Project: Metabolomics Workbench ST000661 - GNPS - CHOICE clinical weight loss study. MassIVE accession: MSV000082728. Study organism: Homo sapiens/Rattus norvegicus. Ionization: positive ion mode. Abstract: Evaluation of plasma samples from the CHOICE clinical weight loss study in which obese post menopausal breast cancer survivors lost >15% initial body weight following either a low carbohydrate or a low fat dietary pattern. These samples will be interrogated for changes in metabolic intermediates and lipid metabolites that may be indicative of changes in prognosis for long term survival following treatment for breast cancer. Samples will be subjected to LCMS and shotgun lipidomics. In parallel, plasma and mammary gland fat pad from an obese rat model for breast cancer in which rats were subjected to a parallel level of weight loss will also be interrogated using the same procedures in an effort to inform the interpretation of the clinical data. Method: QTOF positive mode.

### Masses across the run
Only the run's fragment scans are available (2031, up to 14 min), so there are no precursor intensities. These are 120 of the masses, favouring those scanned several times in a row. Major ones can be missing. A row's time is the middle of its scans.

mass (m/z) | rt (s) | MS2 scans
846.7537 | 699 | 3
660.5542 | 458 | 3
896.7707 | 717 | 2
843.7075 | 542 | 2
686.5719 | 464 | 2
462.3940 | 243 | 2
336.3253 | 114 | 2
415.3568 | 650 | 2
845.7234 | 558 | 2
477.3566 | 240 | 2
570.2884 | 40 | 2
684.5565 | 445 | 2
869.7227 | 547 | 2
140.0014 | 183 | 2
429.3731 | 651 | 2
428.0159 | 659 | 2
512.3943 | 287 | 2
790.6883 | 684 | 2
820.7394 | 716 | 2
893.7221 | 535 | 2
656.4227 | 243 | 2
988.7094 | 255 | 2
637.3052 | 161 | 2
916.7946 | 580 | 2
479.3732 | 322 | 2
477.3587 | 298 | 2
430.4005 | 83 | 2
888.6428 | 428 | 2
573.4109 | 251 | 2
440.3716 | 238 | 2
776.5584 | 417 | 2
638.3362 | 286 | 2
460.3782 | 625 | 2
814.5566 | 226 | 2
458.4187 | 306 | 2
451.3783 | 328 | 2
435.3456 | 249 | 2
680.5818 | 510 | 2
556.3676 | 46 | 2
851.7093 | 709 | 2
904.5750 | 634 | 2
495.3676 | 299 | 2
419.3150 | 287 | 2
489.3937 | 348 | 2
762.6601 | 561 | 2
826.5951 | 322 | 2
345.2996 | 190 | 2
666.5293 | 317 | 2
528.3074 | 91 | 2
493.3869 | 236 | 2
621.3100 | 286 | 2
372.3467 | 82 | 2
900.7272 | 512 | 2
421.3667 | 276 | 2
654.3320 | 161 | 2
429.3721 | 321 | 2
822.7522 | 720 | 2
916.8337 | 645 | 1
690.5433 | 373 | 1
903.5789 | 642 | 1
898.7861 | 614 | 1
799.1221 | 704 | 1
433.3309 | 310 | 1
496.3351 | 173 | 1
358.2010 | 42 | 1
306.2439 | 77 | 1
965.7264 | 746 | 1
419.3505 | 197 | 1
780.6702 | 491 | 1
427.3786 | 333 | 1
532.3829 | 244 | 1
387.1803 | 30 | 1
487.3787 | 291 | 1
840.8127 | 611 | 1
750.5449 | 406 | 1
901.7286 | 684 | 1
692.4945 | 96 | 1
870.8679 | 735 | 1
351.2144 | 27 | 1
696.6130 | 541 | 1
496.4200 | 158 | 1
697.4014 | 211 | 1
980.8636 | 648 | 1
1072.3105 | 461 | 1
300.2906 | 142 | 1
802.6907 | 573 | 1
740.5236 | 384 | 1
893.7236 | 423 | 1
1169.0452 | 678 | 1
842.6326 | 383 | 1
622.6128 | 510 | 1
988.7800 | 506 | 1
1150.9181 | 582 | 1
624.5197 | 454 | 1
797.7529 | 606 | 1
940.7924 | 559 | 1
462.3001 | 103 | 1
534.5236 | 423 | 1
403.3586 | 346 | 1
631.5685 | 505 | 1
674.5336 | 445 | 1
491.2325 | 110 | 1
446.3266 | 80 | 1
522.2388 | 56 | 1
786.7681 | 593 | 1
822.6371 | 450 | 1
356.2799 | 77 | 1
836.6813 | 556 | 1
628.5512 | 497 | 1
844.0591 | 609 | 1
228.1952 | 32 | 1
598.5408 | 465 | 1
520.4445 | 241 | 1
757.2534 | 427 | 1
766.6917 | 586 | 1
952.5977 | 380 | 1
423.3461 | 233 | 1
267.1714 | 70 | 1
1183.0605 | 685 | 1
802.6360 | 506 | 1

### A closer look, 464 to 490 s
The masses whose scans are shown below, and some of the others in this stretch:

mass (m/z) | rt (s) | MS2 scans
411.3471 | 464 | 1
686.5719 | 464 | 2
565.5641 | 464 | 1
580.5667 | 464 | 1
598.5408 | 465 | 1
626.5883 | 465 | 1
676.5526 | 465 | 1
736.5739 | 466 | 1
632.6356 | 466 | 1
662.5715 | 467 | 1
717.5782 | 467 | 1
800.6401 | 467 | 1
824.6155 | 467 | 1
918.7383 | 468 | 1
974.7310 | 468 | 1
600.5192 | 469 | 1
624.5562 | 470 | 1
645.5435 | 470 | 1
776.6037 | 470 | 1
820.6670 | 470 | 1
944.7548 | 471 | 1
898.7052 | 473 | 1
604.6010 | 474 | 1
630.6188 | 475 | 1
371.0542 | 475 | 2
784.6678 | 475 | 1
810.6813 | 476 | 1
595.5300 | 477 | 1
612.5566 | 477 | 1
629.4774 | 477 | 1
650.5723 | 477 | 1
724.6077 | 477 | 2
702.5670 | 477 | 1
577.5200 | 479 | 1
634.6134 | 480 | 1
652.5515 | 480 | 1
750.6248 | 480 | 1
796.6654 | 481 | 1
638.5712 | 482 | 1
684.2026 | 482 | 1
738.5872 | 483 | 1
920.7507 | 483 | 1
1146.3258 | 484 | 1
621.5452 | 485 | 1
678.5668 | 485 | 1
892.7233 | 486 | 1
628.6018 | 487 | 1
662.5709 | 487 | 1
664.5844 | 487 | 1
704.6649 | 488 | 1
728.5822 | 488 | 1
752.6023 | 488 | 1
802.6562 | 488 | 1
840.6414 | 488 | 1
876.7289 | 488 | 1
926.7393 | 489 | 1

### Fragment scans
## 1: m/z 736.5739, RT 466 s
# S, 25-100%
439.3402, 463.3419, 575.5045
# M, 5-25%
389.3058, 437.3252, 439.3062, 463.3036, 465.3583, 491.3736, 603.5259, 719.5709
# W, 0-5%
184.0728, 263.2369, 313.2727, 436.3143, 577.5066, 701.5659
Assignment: Candidate ion formulas, none certain: C43H78NO8+, score 0.64. If right, neutral C43H77NO8, [M+H]+. If C43H78NO8+: assigned product ions: 575.5045 C37H67O4+, 491.3736 C30H51O5+, 465.3583 C28H49O5+, 463.3419 C28H47O5+, 463.3036 C27H43O6+, 439.3402 C26H47O5+, 439.3062 C25H43O6+, 437.3252 C26H45O5+, 389.3058 C25H41O3+, 313.2727 C19H37O3+. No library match.

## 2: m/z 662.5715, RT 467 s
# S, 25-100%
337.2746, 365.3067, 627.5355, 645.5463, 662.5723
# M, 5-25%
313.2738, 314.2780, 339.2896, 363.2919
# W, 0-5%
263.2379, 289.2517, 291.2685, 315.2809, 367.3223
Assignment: diacylglycerol; DG 18:2_20:2; C41H72O5; [M+NH4]+. Double-bond positions are not determined.
Assigned peaks: m/z 662.5723 C41H76NO5+ (precursor); m/z 645.5463 C41H73O5+ (NH3 lost); m/z 627.5355 C41H71O4+ (H2O + NH3 lost); m/z 365.3067 C23H41O3+; m/z 339.2896 C21H39O3+; m/z 337.2746 C21H37O3+; m/z 313.2738 C19H37O3+

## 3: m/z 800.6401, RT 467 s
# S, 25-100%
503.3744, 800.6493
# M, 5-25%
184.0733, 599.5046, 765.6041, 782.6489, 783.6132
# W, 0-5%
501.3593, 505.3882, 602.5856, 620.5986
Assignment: Losses from the precursor: NH3 to 783.6132, H2O + NH3 to 765.6041. No confident formula. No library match.

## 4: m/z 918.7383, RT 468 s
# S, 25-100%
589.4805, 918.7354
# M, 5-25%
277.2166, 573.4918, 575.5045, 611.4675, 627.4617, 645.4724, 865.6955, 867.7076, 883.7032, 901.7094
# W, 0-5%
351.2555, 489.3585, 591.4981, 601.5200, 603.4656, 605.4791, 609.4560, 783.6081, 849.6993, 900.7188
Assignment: Best ion formula, uncertain: C55H100NO9+.
Assigned peaks: m/z 918.7354 C55H100NO9+ (precursor); m/z 901.7094 C55H97O9+ (NH3 lost); m/z 883.7032 C55H95O8+ (H2O + NH3 lost); m/z 865.6955 C55H93O7+ (2 H2O + NH3 lost); m/z 645.4724 C39H65O7+; m/z 605.4791 C37H65O6+; m/z 603.4656 C37H63O6+; m/z 601.5200 C39H69O4+; m/z 591.4981 C37H67O5+; m/z 589.4805 C37H65O5+; m/z 575.5045 C37H67O4+; m/z 489.3585 C30H49O5+; m/z 277.2166 C18H29O2+

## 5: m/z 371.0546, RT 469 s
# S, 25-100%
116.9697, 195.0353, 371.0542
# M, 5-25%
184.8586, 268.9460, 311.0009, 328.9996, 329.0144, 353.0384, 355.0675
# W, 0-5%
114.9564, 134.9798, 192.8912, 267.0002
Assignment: Likely metal adduct ion. Estimated probability 0.78.

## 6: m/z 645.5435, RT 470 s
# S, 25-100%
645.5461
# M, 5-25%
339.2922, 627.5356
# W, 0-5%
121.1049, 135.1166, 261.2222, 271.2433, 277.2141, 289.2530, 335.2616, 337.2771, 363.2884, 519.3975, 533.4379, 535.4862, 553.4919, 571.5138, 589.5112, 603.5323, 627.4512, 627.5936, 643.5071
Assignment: Elutes with scan 2, and together they fit one molecule, C41H72O5, as [M+NH4]+ there and [M+H]+ here. So this ion is probably C41H73O5+.
Assigned peaks: m/z 645.5461 C41H73O5+ (precursor); m/z 627.5356 C41H71O4+ (H2O lost); m/z 535.4862 C38H63O+; m/z 363.2884 C23H39O3+; m/z 289.2530 C20H33O+; m/z 271.2433 C20H31+; m/z 261.2222 C18H29O+; m/z 135.1166 C10H15+

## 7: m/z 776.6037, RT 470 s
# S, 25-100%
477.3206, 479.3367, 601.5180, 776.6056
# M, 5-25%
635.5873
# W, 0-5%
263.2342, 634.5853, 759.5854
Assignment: Best ion formula, uncertain: C46H82NO8+. Estimated probability 0.57.
Assigned peaks: m/z 776.6056 C46H82NO8+ (precursor); m/z 601.5180 C39H69O4+ (C7H13NO4 lost); m/z 479.3367 C28H47O6+; m/z 477.3206 C28H45O6+

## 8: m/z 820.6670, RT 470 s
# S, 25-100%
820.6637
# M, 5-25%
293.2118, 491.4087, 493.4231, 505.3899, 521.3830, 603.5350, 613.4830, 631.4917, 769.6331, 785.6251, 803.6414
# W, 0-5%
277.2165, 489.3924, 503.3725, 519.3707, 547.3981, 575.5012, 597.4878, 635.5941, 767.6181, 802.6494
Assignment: Best ion formula, uncertain: C49H90NO8+.
Assigned peaks: m/z 820.6637 C49H90NO8+ (precursor); m/z 803.6414 C49H87O8+ (NH3 lost); m/z 767.6181 C49H83O6+ (2 H2O + NH3 lost); m/z 631.4917 C39H67O6+ (C10H23NO2 lost); m/z 603.5350 C39H71O4+; m/z 575.5012 C37H67O4+; m/z 547.3981 C33H55O6+; m/z 521.3830 C31H53O6+; m/z 519.3707 C31H51O6+; m/z 505.3899 C31H53O5+; m/z 503.3725 C31H51O5+; m/z 493.4231 C31H57O4+; m/z 491.4087 C31H55O4+; m/z 489.3924 C31H53O4+; m/z 293.2118 C18H29O3+; m/z 277.2165 C18H29O2+

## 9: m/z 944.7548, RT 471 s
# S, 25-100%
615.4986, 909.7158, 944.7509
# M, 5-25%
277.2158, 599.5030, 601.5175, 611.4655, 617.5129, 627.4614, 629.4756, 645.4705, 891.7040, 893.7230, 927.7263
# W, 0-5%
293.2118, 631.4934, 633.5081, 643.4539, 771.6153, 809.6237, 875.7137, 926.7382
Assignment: Best ion formula, uncertain: C57H102NO9+.
Assigned peaks: m/z 944.7509 C57H102NO9+ (precursor); m/z 927.7263 C57H99O9+ (NH3 lost); m/z 909.7158 C57H97O8+ (H2O + NH3 lost); m/z 891.7040 C57H95O7+ (2 H2O + NH3 lost); m/z 771.6153 C48H83O7+ (C9H19NO2 lost); m/z 645.4705 C39H65O7+; m/z 633.5081 C39H69O6+; m/z 631.4934 C39H67O6+; m/z 629.4756 C39H65O6+; m/z 627.4614 C39H63O6+; m/z 617.5129 C39H69O5+; m/z 615.4986 C39H67O5+; m/z 611.4655 C39H63O5+; m/z 601.5175 C39H69O4+; m/z 599.5030 C39H67O4+; m/z 293.2118 C18H29O3+; m/z 277.2158 C18H29O2+

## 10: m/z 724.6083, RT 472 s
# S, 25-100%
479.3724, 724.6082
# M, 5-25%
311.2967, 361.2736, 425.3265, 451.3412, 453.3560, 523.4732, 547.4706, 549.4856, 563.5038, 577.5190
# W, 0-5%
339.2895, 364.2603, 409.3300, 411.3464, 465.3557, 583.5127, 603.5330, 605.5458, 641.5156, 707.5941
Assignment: Best ion formula, uncertain: C43H82NO7+.
Assigned peaks: m/z 724.6082 C43H82NO7+ (precursor); m/z 603.5330 C39H71O4+ (C4H11NO3 lost); m/z 577.5190 C37H69O4+ (C6H13NO3 lost); m/z 563.5038 C36H67O4+ (C7H15NO3 lost); m/z 549.4856 C35H65O4+ (C8H17NO3 lost); m/z 547.4706 C35H63O4+ (C8H19NO3 lost); m/z 523.4732 C33H63O4+; m/z 479.3724 C29H51O5+; m/z 465.3557 C28H49O5+; m/z 453.3560 C27H49O5+; m/z 451.3412 C27H47O5+; m/z 425.3265 C25H45O5+; m/z 411.3464 C25H47O4+; m/z 409.3300 C25H45O4+; m/z 364.2603 C22H36O4+•; m/z 361.2736 C23H37O3+; m/z 339.2895 C21H39O3+

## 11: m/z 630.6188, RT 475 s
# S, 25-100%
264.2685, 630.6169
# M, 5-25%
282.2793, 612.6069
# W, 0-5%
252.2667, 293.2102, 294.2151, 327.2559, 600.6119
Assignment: Best ion formula, uncertain: C42H80NO2+. Estimated probability 0.88. Likely class: Sphingolipids. This scan alone may not settle the call.
Assigned peaks: m/z 630.6169 C42H80NO2+ (precursor); m/z 612.6069 C42H78NO+ (H2O lost); m/z 282.2793 C18H36NO+; m/z 264.2685 C18H34N+

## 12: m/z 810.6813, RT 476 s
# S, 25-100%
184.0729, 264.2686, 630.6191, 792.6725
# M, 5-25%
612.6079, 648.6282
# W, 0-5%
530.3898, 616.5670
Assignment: Losses from the precursor: H2O to 792.6725, C6H12O6 to 630.6191. No confident formula. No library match.

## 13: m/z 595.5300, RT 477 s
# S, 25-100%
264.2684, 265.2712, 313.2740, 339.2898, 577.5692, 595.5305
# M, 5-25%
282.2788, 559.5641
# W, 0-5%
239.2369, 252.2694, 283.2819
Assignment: Best ion formula, uncertain: C37H71O5+. Much of the strong signal is not assigned to this ion.

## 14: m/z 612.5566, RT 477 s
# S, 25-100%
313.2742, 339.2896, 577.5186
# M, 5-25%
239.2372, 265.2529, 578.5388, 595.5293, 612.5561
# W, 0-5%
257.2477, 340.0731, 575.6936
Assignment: Lipid: DG 16:0_18:1 (C37H70O5, [M+NH4]+). Chain lengths come from the fragments; sn-positions and double-bond positions are open.
Assigned peaks: m/z 612.5561 C37H74NO5+ (precursor); m/z 595.5293 C37H71O5+ (NH3 lost); m/z 577.5186 C37H69O4+ (H2O + NH3 lost); m/z 339.2896 C21H39O3+; m/z 313.2742 C19H37O3+; m/z 265.2529 C18H33O+; m/z 239.2372 C16H31O+

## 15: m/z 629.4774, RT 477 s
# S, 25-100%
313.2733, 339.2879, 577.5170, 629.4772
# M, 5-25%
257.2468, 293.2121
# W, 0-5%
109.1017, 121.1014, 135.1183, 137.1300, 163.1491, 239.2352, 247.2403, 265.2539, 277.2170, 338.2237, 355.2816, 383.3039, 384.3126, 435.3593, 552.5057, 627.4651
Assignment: By mass alone: 121.1014 C9H13+, 109.1017 C8H13+. No confident formula. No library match.

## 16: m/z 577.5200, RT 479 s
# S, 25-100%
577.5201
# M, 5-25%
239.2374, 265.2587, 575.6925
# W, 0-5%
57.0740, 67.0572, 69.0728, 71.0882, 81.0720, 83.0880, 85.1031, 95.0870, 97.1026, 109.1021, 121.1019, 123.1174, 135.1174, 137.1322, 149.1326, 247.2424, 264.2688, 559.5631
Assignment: Comes out with scan 14, and together they fit one molecule, C37H70O5, as [M+NH4]+ there and [M+H-H2O]+ here. That would make the ion C37H69O4+.

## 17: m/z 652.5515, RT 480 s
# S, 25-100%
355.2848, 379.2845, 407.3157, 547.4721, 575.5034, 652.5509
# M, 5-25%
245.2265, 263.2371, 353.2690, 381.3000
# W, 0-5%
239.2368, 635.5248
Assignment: Best ion formula, uncertain: C39H74NO6+.
Assigned peaks: m/z 652.5509 C39H74NO6+ (precursor); m/z 575.5034 C37H67O4+ (C2H7NO2 lost); m/z 547.4721 C35H63O4+ (C4H11NO2 lost); m/z 407.3157 C25H43O4+; m/z 381.3000 C23H41O4+; m/z 379.2845 C23H39O4+; m/z 355.2848 C21H39O4+; m/z 353.2690 C21H37O4+; m/z 263.2371 C18H31O+; m/z 245.2265 C18H29+; m/z 239.2368 C16H31O+

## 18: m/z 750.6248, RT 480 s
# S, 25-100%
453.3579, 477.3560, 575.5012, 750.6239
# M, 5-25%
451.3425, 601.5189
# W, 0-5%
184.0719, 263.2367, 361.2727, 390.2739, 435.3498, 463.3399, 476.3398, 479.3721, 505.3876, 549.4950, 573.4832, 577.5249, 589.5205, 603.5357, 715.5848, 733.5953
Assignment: Best ion formula, uncertain: C45H84NO7+.
Assigned peaks: m/z 750.6239 C45H84NO7+ (precursor); m/z 733.5953 C45H81O7+ (NH3 lost); m/z 715.5848 C45H79O6+ (H2O + NH3 lost); m/z 603.5357 C39H71O4+ (C6H13NO3 lost); m/z 601.5189 C39H69O4+ (C6H15NO3 lost); m/z 589.5205 C38H69O4+ (C7H15NO3 lost); m/z 575.5012 C37H67O4+ (C8H17NO3 lost); m/z 479.3721 C29H51O5+; m/z 477.3560 C29H49O5+; m/z 463.3399 C28H47O5+; m/z 453.3579 C27H49O5+; m/z 451.3425 C27H47O5+; m/z 435.3498 C27H47O4+; m/z 361.2727 C23H37O3+; m/z 263.2367 C18H31O+

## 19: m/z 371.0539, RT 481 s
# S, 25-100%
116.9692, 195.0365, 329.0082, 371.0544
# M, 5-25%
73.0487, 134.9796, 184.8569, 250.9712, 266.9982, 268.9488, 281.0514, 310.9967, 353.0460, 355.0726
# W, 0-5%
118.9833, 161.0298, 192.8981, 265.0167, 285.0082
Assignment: Likely metal adduct ion. Estimated probability 0.78.

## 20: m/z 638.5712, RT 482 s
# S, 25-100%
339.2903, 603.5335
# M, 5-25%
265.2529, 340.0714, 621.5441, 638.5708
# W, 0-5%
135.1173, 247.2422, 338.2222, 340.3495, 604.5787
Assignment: [M+NH4]+ of DG 18:1_18:1, C39H72O5 (rule-based lipid annotation). Chain lengths come from the fragments; sn-positions and double-bond positions are open.
Assigned peaks: m/z 638.5708 C39H76NO5+ (precursor); m/z 621.5441 C39H73O5+ (NH3 lost); m/z 603.5335 C39H71O4+ (H2O + NH3 lost); m/z 339.2903 C21H39O3+; m/z 265.2529 C18H33O+; m/z 247.2422 C18H31+

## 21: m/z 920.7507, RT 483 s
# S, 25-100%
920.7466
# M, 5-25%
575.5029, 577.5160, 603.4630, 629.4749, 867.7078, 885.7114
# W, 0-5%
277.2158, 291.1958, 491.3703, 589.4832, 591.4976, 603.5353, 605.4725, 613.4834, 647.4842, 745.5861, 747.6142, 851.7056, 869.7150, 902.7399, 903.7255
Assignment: Losses from the precursor: NH3 to 903.7255, H2O to 902.7399, H2O + NH3 to 885.7114. No confident formula. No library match.

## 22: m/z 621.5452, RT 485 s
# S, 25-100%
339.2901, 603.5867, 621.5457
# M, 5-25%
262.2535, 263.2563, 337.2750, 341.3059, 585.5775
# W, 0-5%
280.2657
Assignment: Elutes with scan 20, and the two masses fit one molecule, C39H72O5, as [M+NH4]+ there and [M+H]+ here. The ion is then C39H73O5+.

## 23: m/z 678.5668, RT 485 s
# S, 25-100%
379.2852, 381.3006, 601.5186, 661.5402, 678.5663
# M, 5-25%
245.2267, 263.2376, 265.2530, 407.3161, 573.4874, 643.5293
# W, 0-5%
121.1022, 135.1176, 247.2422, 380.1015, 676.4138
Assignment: Best ion formula, uncertain: C41H76NO6+.
Assigned peaks: m/z 678.5663 C41H76NO6+ (precursor); m/z 661.5402 C41H73O6+ (NH3 lost); m/z 643.5293 C41H71O5+ (H2O + NH3 lost); m/z 601.5186 C39H69O4+ (C2H7NO2 lost); m/z 573.4874 C37H65O4+ (C4H11NO2 lost); m/z 407.3161 C25H43O4+; m/z 381.3006 C23H41O4+; m/z 379.2852 C23H39O4+; m/z 265.2530 C18H33O+; m/z 263.2376 C18H31O+; m/z 245.2267 C18H29+

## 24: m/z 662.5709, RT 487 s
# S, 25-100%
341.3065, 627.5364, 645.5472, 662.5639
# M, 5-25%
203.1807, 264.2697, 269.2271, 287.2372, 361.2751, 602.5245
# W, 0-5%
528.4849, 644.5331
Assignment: DG 18:0_20:4, C41H72O5, [M+NH4]+; diacylglycerol by its class-specific fragments.
Assigned peaks: m/z 645.5472 C41H73O5+ (NH3 lost); m/z 627.5364 C41H71O4+ (H2O + NH3 lost); m/z 361.2751 C23H37O3+; m/z 341.3065 C21H41O3+; m/z 287.2372 C20H31O+; m/z 269.2271 C20H29+; m/z 264.2697 C18H34N+; m/z 203.1807 C15H23+

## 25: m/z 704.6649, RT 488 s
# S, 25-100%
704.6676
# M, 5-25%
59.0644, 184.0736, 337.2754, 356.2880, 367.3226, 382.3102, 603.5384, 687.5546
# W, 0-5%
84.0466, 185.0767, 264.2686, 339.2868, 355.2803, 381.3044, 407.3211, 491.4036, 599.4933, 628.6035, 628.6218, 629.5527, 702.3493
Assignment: No confident formula. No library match.

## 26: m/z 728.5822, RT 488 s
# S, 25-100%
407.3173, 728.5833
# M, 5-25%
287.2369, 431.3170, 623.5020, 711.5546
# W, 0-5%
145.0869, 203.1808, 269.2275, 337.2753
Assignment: C45H78NO6+; most likely C45H74O6 as [M+NH4]+. No structure assigned. Estimated probability 0.93.
Assigned peaks: m/z 728.5833 C45H78NO6+ (precursor); m/z 711.5546 C45H75O6+ (NH3 lost); m/z 623.5020 C41H67O4+ (C4H11NO2 lost); m/z 431.3170 C27H43O4+; m/z 407.3173 C25H43O4+; m/z 337.2753 C21H37O3+; m/z 287.2369 C20H31O+; m/z 269.2275 C20H29+; m/z 203.1808 C15H23+; m/z 145.0869 C7H13O3+

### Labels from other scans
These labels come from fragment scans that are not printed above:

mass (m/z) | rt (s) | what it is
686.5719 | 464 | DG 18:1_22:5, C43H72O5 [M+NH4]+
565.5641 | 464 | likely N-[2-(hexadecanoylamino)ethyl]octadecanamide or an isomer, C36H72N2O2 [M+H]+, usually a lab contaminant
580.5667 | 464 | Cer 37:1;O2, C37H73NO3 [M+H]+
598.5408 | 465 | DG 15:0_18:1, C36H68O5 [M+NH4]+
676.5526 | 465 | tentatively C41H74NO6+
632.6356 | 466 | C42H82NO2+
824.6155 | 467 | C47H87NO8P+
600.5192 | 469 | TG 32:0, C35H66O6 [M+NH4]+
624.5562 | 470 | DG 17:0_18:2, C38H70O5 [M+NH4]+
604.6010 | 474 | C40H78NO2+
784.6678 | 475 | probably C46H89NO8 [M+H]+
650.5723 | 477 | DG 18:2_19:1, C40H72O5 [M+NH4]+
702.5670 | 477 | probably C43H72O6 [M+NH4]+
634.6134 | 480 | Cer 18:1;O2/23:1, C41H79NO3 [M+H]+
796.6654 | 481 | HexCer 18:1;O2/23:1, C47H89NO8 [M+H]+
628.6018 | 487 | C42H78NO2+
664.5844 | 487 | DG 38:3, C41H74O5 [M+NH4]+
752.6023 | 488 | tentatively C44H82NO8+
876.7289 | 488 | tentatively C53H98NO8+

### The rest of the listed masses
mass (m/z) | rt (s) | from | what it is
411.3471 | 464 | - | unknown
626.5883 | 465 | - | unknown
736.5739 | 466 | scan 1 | unknown
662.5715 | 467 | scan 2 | DG 18:2_20:2, C41H72O5 [M+NH4]+
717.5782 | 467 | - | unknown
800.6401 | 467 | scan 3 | unknown
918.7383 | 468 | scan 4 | tentatively C55H100NO9+
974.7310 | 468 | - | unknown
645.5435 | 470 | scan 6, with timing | probably [M+H]+ of the molecule that gives 662.5715 (DG 18:2_20:2)
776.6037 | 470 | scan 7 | tentatively C46H82NO8+
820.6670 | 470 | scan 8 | tentatively C49H90NO8+
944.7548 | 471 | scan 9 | tentatively C57H102NO9+
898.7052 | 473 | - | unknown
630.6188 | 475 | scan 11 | tentatively C42H80NO2+
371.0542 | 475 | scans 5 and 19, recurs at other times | probably a metal adduct ion (perhaps background, or a peak's tail)
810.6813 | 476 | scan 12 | unknown
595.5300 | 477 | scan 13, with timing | probably [M+H]+ of the molecule that gives 612.5566 (DG 16:0_18:1)
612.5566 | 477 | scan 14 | DG 16:0_18:1, C37H70O5 [M+NH4]+
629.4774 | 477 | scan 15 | unknown
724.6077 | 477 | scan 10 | tentatively C43H82NO7+
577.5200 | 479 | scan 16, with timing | probably [M+H-H2O]+ of the molecule that gives 612.5566 (DG 16:0_18:1)
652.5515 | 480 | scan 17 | tentatively C39H74NO6+
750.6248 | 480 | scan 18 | tentatively C45H84NO7+
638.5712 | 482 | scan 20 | DG 18:1_18:1, C39H72O5 [M+NH4]+
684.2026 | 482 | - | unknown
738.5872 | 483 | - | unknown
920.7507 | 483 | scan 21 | unknown
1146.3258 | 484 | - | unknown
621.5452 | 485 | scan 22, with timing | probably [M+H]+ of the molecule that gives 638.5712 (DG 18:1_18:1)
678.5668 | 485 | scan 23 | tentatively C41H76NO6+
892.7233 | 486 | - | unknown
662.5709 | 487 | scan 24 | DG 18:0_20:4, C41H72O5 [M+NH4]+
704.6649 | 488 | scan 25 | unknown
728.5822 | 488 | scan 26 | probably C45H74O6 [M+NH4]+
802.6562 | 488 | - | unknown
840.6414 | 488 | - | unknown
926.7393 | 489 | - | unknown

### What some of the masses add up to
- At 467 s, 2 masses probably come from one molecule, DG 18:2_20:2 (C41H72O5): 662.5715 [M+NH4]+ and 645.5435 [M+H]+.
- At 477 s, 3 masses probably come from one molecule, DG 16:0_18:1 (C37H70O5): 612.5566 [M+NH4]+, 595.5300 [M+H]+ and 577.5200 [M+H-H2O]+.
- At 482 s, 2 masses probably come from one molecule, DG 18:1_18:1 (C39H72O5): 638.5712 [M+NH4]+ and 621.5452 [M+H]+.